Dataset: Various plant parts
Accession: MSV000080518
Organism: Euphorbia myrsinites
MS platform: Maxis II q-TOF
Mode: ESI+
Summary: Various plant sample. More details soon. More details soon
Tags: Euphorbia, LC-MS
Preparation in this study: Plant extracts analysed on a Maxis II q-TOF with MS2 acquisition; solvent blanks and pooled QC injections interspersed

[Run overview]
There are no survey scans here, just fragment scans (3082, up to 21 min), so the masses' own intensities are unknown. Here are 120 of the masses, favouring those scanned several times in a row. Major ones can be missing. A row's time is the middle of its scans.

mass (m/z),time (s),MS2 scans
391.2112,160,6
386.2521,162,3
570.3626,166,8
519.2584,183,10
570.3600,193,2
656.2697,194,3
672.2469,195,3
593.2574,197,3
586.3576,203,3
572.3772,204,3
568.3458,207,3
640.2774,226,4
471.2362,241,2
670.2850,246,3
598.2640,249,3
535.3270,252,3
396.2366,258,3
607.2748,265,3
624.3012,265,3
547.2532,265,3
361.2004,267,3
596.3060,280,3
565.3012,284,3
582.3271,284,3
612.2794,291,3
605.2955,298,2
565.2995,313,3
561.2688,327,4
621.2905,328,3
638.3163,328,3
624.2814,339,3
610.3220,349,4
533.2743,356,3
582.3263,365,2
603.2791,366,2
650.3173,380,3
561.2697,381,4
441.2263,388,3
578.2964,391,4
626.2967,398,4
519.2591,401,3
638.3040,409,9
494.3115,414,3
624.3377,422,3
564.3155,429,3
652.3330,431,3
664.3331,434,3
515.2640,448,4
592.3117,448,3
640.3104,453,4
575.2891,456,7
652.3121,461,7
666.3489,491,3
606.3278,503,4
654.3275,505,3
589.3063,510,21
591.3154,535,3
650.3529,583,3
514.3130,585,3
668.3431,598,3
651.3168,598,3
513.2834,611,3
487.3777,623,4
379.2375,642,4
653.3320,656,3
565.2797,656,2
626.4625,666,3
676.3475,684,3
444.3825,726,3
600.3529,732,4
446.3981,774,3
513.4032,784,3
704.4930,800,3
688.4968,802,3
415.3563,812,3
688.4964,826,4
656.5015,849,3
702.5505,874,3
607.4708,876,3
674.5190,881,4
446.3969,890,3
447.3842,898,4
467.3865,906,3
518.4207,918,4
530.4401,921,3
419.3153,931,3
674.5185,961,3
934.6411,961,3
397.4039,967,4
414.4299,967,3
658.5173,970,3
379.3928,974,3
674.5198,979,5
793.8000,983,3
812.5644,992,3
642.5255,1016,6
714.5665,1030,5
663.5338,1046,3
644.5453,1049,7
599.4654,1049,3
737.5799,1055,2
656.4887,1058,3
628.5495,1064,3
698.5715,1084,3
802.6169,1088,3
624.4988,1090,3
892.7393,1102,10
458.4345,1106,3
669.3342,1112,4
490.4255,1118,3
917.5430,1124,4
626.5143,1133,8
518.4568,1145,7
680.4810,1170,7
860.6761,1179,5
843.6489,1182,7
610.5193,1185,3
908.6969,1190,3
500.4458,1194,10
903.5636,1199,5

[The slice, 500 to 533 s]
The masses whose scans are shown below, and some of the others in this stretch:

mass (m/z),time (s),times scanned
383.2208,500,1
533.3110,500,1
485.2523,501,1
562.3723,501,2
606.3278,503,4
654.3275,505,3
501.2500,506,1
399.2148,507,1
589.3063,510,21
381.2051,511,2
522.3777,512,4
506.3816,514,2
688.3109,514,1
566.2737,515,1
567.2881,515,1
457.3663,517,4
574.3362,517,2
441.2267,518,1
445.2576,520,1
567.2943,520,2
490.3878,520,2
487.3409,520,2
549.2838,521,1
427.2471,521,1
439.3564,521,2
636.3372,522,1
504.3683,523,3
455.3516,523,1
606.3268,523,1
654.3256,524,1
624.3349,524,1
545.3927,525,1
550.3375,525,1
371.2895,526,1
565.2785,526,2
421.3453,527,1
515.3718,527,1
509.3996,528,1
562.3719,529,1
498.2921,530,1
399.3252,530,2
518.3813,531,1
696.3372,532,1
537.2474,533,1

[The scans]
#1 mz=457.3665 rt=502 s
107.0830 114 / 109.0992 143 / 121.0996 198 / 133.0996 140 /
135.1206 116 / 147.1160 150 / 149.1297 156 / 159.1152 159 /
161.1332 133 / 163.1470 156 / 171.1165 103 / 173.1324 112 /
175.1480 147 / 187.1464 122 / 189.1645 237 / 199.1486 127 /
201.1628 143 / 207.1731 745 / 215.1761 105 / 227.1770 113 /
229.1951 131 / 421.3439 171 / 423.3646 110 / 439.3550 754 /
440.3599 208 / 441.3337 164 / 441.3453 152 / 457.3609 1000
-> Neutral losses: H2O to 439.3550, 2 H2O to 421.3439. Small ions: 173.1324 C13H17+, 171.1165 C13H15+, 163.1470 C12H19+, 159.1152 C12H15+, 147.1160 C11H15+. Formula: undetermined. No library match.

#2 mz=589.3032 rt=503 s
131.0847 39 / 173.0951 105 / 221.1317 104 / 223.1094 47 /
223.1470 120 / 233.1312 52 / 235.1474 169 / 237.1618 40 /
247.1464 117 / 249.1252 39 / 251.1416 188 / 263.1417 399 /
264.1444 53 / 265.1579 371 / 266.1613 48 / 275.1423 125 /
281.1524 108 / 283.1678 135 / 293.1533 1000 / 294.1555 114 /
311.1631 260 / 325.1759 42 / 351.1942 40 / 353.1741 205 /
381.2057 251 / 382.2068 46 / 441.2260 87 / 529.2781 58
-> Formula: undetermined. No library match.

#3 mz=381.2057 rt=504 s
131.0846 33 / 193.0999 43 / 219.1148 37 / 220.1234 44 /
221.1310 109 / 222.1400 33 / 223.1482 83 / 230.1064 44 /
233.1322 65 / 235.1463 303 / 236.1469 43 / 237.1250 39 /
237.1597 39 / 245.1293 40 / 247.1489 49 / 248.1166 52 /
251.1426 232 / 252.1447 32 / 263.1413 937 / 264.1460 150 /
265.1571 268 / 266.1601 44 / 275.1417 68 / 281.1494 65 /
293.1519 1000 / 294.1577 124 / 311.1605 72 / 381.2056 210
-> Ion formula C24H29O4+; adduct and structure open. (p = 0.97).
Peak formulas, by exact mass: 193.0999 C15H13+ (loss of C9H16O4); 221.1310 C17H17+ (loss of C7H12O4); 223.1482 C17H19+ (loss of C7H10O4); 233.1322 C18H17+ (loss of C6H12O4); 235.1463 C18H19+ (loss of C6H10O4); 251.1426 C18H19O+ (loss of C6H10O3); 263.1413 C19H19O+ (loss of C5H10O3); 265.1571 C19H21O+ (loss of C5H8O3); 275.1417 C20H19O+ (loss of C4H10O3); 293.1519 C20H21O2+ (loss of C4H8O2); 381.2056 C24H29O4+ (precursor)

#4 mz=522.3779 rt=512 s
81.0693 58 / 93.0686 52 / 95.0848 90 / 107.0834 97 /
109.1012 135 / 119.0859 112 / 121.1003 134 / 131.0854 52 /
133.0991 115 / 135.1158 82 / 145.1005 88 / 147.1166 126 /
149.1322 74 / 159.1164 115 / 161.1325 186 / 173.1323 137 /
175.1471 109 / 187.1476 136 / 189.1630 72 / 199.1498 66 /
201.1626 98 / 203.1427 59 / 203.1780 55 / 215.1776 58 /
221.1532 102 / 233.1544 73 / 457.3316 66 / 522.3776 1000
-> Ion formula probably C30H52NO6+. A better scan would help confirm this. (p = 0.83).
Peak formulas, by exact mass: 81.0693 C6H9+; 93.0686 C7H9+; 95.0848 C7H11+; 109.1012 C8H13+; 119.0859 C9H11+; 131.0854 C10H11+; 135.1158 C10H15+; 145.1005 C11H13+; 147.1166 C11H15+; 159.1164 C12H15+; 173.1323 C13H17+; 175.1471 C13H19+; 187.1476 C14H19+; 189.1630 C14H21+; 201.1626 C15H21+; 203.1427 C14H19O+; 203.1780 C15H23+; 215.1776 C16H23+; 221.1532 C14H21O2+; 457.3316 C29H45O4+; 522.3776 C30H52NO6+ (precursor)

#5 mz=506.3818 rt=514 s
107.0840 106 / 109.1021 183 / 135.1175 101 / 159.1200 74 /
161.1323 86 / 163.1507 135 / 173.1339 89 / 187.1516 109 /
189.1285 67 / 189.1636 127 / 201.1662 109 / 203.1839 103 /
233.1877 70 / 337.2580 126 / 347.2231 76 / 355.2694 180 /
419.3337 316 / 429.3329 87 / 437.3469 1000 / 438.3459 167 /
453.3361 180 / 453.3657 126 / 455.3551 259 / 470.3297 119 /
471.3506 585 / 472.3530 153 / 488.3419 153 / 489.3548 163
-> Ion formula C30H52NO5+; adduct and structure open. A better scan would help confirm this.

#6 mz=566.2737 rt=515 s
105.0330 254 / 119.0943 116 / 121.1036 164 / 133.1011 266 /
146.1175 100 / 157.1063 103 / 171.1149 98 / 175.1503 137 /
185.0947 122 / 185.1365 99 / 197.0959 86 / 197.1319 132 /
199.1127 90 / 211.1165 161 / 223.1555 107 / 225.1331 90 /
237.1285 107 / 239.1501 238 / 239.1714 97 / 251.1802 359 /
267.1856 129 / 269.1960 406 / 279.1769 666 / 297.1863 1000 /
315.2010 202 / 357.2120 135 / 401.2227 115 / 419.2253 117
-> Small ions: 146.1175 C7H16NO2+. Formula: undetermined. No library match.

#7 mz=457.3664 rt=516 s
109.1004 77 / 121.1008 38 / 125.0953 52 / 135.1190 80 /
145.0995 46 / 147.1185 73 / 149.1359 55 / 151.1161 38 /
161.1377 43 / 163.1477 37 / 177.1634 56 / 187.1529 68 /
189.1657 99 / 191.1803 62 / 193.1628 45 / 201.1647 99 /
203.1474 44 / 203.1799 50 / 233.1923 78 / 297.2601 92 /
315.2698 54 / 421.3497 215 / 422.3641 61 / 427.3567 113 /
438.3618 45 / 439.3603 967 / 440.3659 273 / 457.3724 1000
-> Neutral losses: CH2O to 427.3567. Small ions: 109.1004 C8H13+. Formula: undetermined. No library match.

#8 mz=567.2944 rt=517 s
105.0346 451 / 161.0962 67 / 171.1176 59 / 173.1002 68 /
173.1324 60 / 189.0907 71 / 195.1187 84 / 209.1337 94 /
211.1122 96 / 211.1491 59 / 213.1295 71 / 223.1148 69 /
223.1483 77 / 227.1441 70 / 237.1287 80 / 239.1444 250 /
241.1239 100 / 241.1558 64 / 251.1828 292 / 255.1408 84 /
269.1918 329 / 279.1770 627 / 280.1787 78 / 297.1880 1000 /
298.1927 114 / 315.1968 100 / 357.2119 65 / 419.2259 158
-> Ion formula C33H43O8+; adduct and structure open.

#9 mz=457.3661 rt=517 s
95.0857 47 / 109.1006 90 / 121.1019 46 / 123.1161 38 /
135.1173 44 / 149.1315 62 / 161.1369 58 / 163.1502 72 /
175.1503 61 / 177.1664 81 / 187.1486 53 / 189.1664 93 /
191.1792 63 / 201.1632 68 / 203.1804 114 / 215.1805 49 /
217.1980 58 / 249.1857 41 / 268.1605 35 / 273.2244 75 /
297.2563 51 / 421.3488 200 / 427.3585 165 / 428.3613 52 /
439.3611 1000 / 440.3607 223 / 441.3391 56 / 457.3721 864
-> Small ions: 109.1006 C8H13+. Formula: undetermined. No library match.

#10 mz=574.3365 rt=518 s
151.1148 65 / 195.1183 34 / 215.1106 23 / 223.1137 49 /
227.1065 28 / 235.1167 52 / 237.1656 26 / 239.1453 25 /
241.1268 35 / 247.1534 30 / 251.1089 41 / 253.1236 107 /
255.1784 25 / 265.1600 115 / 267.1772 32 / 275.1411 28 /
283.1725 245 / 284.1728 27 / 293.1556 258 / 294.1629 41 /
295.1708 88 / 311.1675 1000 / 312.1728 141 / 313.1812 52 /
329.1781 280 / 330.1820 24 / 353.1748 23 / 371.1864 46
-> Tentative formulas, best first: C29H52NO8S+, score 0.16. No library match.

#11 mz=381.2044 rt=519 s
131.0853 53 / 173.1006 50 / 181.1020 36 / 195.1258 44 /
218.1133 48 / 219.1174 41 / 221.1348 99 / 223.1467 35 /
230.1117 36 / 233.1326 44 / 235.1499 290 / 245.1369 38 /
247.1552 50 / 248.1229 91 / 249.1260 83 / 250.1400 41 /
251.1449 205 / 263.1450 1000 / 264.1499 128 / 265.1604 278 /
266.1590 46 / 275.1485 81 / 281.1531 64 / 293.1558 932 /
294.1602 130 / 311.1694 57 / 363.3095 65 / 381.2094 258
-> Ion formula probably C22H30NaO4+. Another ion of the same compound would help confirm this.

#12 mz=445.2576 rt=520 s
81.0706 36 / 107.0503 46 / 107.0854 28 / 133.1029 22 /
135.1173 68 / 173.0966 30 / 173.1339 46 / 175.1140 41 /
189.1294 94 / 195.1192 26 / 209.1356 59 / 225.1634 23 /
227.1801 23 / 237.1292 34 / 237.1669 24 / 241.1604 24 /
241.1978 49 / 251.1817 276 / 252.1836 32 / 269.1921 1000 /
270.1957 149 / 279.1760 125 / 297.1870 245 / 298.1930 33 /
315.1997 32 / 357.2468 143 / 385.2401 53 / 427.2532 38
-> Ion formula probably C26H37O6+. A better scan would help confirm this.

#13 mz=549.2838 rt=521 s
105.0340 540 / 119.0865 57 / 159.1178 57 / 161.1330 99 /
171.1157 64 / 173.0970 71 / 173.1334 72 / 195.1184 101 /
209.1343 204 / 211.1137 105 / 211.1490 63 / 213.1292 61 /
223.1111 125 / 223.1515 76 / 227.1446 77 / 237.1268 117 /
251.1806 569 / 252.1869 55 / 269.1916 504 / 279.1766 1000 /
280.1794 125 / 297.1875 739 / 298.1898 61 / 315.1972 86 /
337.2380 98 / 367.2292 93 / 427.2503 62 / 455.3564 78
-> Ion formula C33H41O7+; adduct and structure open.

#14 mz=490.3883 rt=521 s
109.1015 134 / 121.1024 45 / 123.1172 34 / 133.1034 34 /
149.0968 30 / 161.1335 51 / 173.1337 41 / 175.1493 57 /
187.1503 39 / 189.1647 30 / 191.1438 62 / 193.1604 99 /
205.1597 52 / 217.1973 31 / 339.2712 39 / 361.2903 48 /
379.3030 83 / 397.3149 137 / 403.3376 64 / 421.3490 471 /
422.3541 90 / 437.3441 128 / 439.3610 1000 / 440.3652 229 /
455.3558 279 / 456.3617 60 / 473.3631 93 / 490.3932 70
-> Ion formula C30H52NO4+; adduct and structure open. A better scan would help confirm this. (p = 0.97).
Peak formulas, by exact mass: 109.1015 C8H13+; 473.3631 C30H49O4+ (loss of NH3)

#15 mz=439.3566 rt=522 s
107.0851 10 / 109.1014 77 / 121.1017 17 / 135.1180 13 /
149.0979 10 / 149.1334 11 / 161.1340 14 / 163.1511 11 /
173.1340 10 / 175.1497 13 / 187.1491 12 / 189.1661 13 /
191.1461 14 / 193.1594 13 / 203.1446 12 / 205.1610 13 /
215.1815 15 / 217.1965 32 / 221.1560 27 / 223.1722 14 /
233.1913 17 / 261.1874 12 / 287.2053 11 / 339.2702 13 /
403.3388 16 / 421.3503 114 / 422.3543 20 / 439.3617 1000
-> Small ions: 109.1014 C8H13+, 107.0851 C8H11+. Formula: undetermined. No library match.

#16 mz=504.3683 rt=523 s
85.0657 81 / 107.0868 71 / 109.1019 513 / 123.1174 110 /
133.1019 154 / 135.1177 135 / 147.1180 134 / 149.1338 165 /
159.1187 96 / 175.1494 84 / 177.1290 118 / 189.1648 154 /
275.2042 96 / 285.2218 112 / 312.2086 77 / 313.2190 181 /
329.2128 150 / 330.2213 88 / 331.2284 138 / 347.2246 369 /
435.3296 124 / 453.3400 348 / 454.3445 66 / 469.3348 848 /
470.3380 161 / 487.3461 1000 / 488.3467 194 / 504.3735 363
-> Ion formula probably C30H50NO5+. A better scan would help confirm this.

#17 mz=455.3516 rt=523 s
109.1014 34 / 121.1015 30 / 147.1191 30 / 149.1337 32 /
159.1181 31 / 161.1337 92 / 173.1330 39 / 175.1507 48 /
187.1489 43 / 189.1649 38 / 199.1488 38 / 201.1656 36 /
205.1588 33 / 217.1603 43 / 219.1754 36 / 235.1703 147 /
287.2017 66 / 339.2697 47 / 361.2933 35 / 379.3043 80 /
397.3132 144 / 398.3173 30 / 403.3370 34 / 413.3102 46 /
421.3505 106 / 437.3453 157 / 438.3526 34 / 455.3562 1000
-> Small ions: 109.1014 C8H13+. Formula: undetermined. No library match.

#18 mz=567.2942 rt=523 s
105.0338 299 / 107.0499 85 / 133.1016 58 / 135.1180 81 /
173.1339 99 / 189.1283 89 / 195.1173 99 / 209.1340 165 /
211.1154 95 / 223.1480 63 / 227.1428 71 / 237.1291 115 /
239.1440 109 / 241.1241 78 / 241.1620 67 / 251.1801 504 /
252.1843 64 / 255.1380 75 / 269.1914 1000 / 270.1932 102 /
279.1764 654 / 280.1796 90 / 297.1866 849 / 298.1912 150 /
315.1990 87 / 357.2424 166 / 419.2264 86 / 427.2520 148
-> Ion formula C33H43O8+; adduct and structure open.

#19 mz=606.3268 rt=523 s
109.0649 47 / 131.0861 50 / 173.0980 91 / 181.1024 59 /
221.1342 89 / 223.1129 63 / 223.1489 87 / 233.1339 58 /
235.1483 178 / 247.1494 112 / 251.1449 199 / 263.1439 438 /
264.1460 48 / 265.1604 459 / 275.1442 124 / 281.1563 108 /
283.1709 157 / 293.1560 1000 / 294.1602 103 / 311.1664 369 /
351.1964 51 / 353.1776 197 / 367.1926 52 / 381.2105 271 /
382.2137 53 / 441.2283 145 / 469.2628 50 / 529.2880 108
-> Ion formula probably C32H48NO10+. Another ion of the same compound would help confirm this.

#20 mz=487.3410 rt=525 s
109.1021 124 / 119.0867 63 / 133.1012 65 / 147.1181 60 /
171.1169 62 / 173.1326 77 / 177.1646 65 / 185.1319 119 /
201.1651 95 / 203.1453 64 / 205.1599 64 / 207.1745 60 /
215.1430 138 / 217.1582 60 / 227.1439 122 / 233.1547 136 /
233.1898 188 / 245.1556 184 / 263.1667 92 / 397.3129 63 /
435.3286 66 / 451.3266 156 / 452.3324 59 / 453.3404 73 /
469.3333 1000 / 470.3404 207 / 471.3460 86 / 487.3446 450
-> Ion formula C30H47O5+; adduct and structure open.

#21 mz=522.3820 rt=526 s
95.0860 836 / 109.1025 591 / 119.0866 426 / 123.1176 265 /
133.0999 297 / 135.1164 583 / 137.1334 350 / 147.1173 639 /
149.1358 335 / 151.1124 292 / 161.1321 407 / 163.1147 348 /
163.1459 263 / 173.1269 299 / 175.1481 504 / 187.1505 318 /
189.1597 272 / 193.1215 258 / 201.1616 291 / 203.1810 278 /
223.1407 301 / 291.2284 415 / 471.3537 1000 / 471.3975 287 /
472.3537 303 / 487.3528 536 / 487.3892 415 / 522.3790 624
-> Small ions: 135.1164 C10H15+, 95.0860 C7H11+. Formula: undetermined. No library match.

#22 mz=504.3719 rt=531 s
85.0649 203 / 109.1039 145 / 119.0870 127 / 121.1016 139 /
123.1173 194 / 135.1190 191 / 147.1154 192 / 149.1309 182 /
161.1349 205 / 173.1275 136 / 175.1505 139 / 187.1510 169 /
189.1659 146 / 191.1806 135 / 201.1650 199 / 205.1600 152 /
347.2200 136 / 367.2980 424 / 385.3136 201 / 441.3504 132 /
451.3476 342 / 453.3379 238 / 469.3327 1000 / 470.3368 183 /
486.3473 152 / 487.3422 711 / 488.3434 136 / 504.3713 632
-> Ion formula probably C27H54NO5S+. (p = 0.56).
Peak formulas, by exact mass: 85.0649 C5H9O+; 147.1154 C11H15+; 175.1505 C10H23S+; 187.1510 C11H23S+; 189.1659 C11H25S+; 201.1650 C12H25S+; 205.1600 C11H25OS+; 367.2980 C26H39O+; 385.3136 C23H45O2S+ (loss of C4H9NO3); 451.3476 C27H49NO2S+•; 469.3327 C27H49O4S+ (loss of H2O + NH3); 487.3422 C27H51O5S+ (loss of NH3); 504.3713 C27H54NO5S+ (precursor)

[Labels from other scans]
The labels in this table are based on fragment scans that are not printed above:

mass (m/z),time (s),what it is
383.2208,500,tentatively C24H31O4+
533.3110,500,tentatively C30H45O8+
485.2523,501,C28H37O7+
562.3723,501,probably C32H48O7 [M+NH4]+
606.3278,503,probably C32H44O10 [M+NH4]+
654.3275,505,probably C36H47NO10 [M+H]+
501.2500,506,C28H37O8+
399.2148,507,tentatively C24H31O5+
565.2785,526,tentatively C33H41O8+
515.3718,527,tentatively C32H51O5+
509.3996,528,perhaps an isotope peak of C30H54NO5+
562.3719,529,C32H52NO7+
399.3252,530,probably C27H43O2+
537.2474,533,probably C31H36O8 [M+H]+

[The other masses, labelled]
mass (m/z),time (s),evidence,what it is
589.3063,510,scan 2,no label
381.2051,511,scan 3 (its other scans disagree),C24H29O4+
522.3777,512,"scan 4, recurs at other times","tentatively C30H52NO6+ (perhaps background, or a peak's tail)"
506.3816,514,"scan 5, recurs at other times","probably C30H52NO5+ (perhaps background, or a peak's tail)"
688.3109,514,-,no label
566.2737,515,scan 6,no label
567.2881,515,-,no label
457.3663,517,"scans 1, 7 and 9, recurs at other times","no label (perhaps background, or a peak's tail)"
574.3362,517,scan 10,no label
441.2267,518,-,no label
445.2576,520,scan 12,tentatively C26H37O6+
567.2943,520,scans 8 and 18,probably C33H43O8+
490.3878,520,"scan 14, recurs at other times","probably C30H52NO4+ (perhaps background, or a peak's tail)"
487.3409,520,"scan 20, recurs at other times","probably C30H47O5+ (perhaps background, or a peak's tail)"
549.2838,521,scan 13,probably C33H41O7+
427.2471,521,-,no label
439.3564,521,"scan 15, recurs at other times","no label (perhaps background, or a peak's tail)"
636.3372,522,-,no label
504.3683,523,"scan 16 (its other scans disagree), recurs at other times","tentatively C30H50NO5+ (perhaps background, or a peak's tail)"
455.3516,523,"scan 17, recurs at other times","no label (perhaps background, or a peak's tail)"
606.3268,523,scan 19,tentatively C32H48NO10+
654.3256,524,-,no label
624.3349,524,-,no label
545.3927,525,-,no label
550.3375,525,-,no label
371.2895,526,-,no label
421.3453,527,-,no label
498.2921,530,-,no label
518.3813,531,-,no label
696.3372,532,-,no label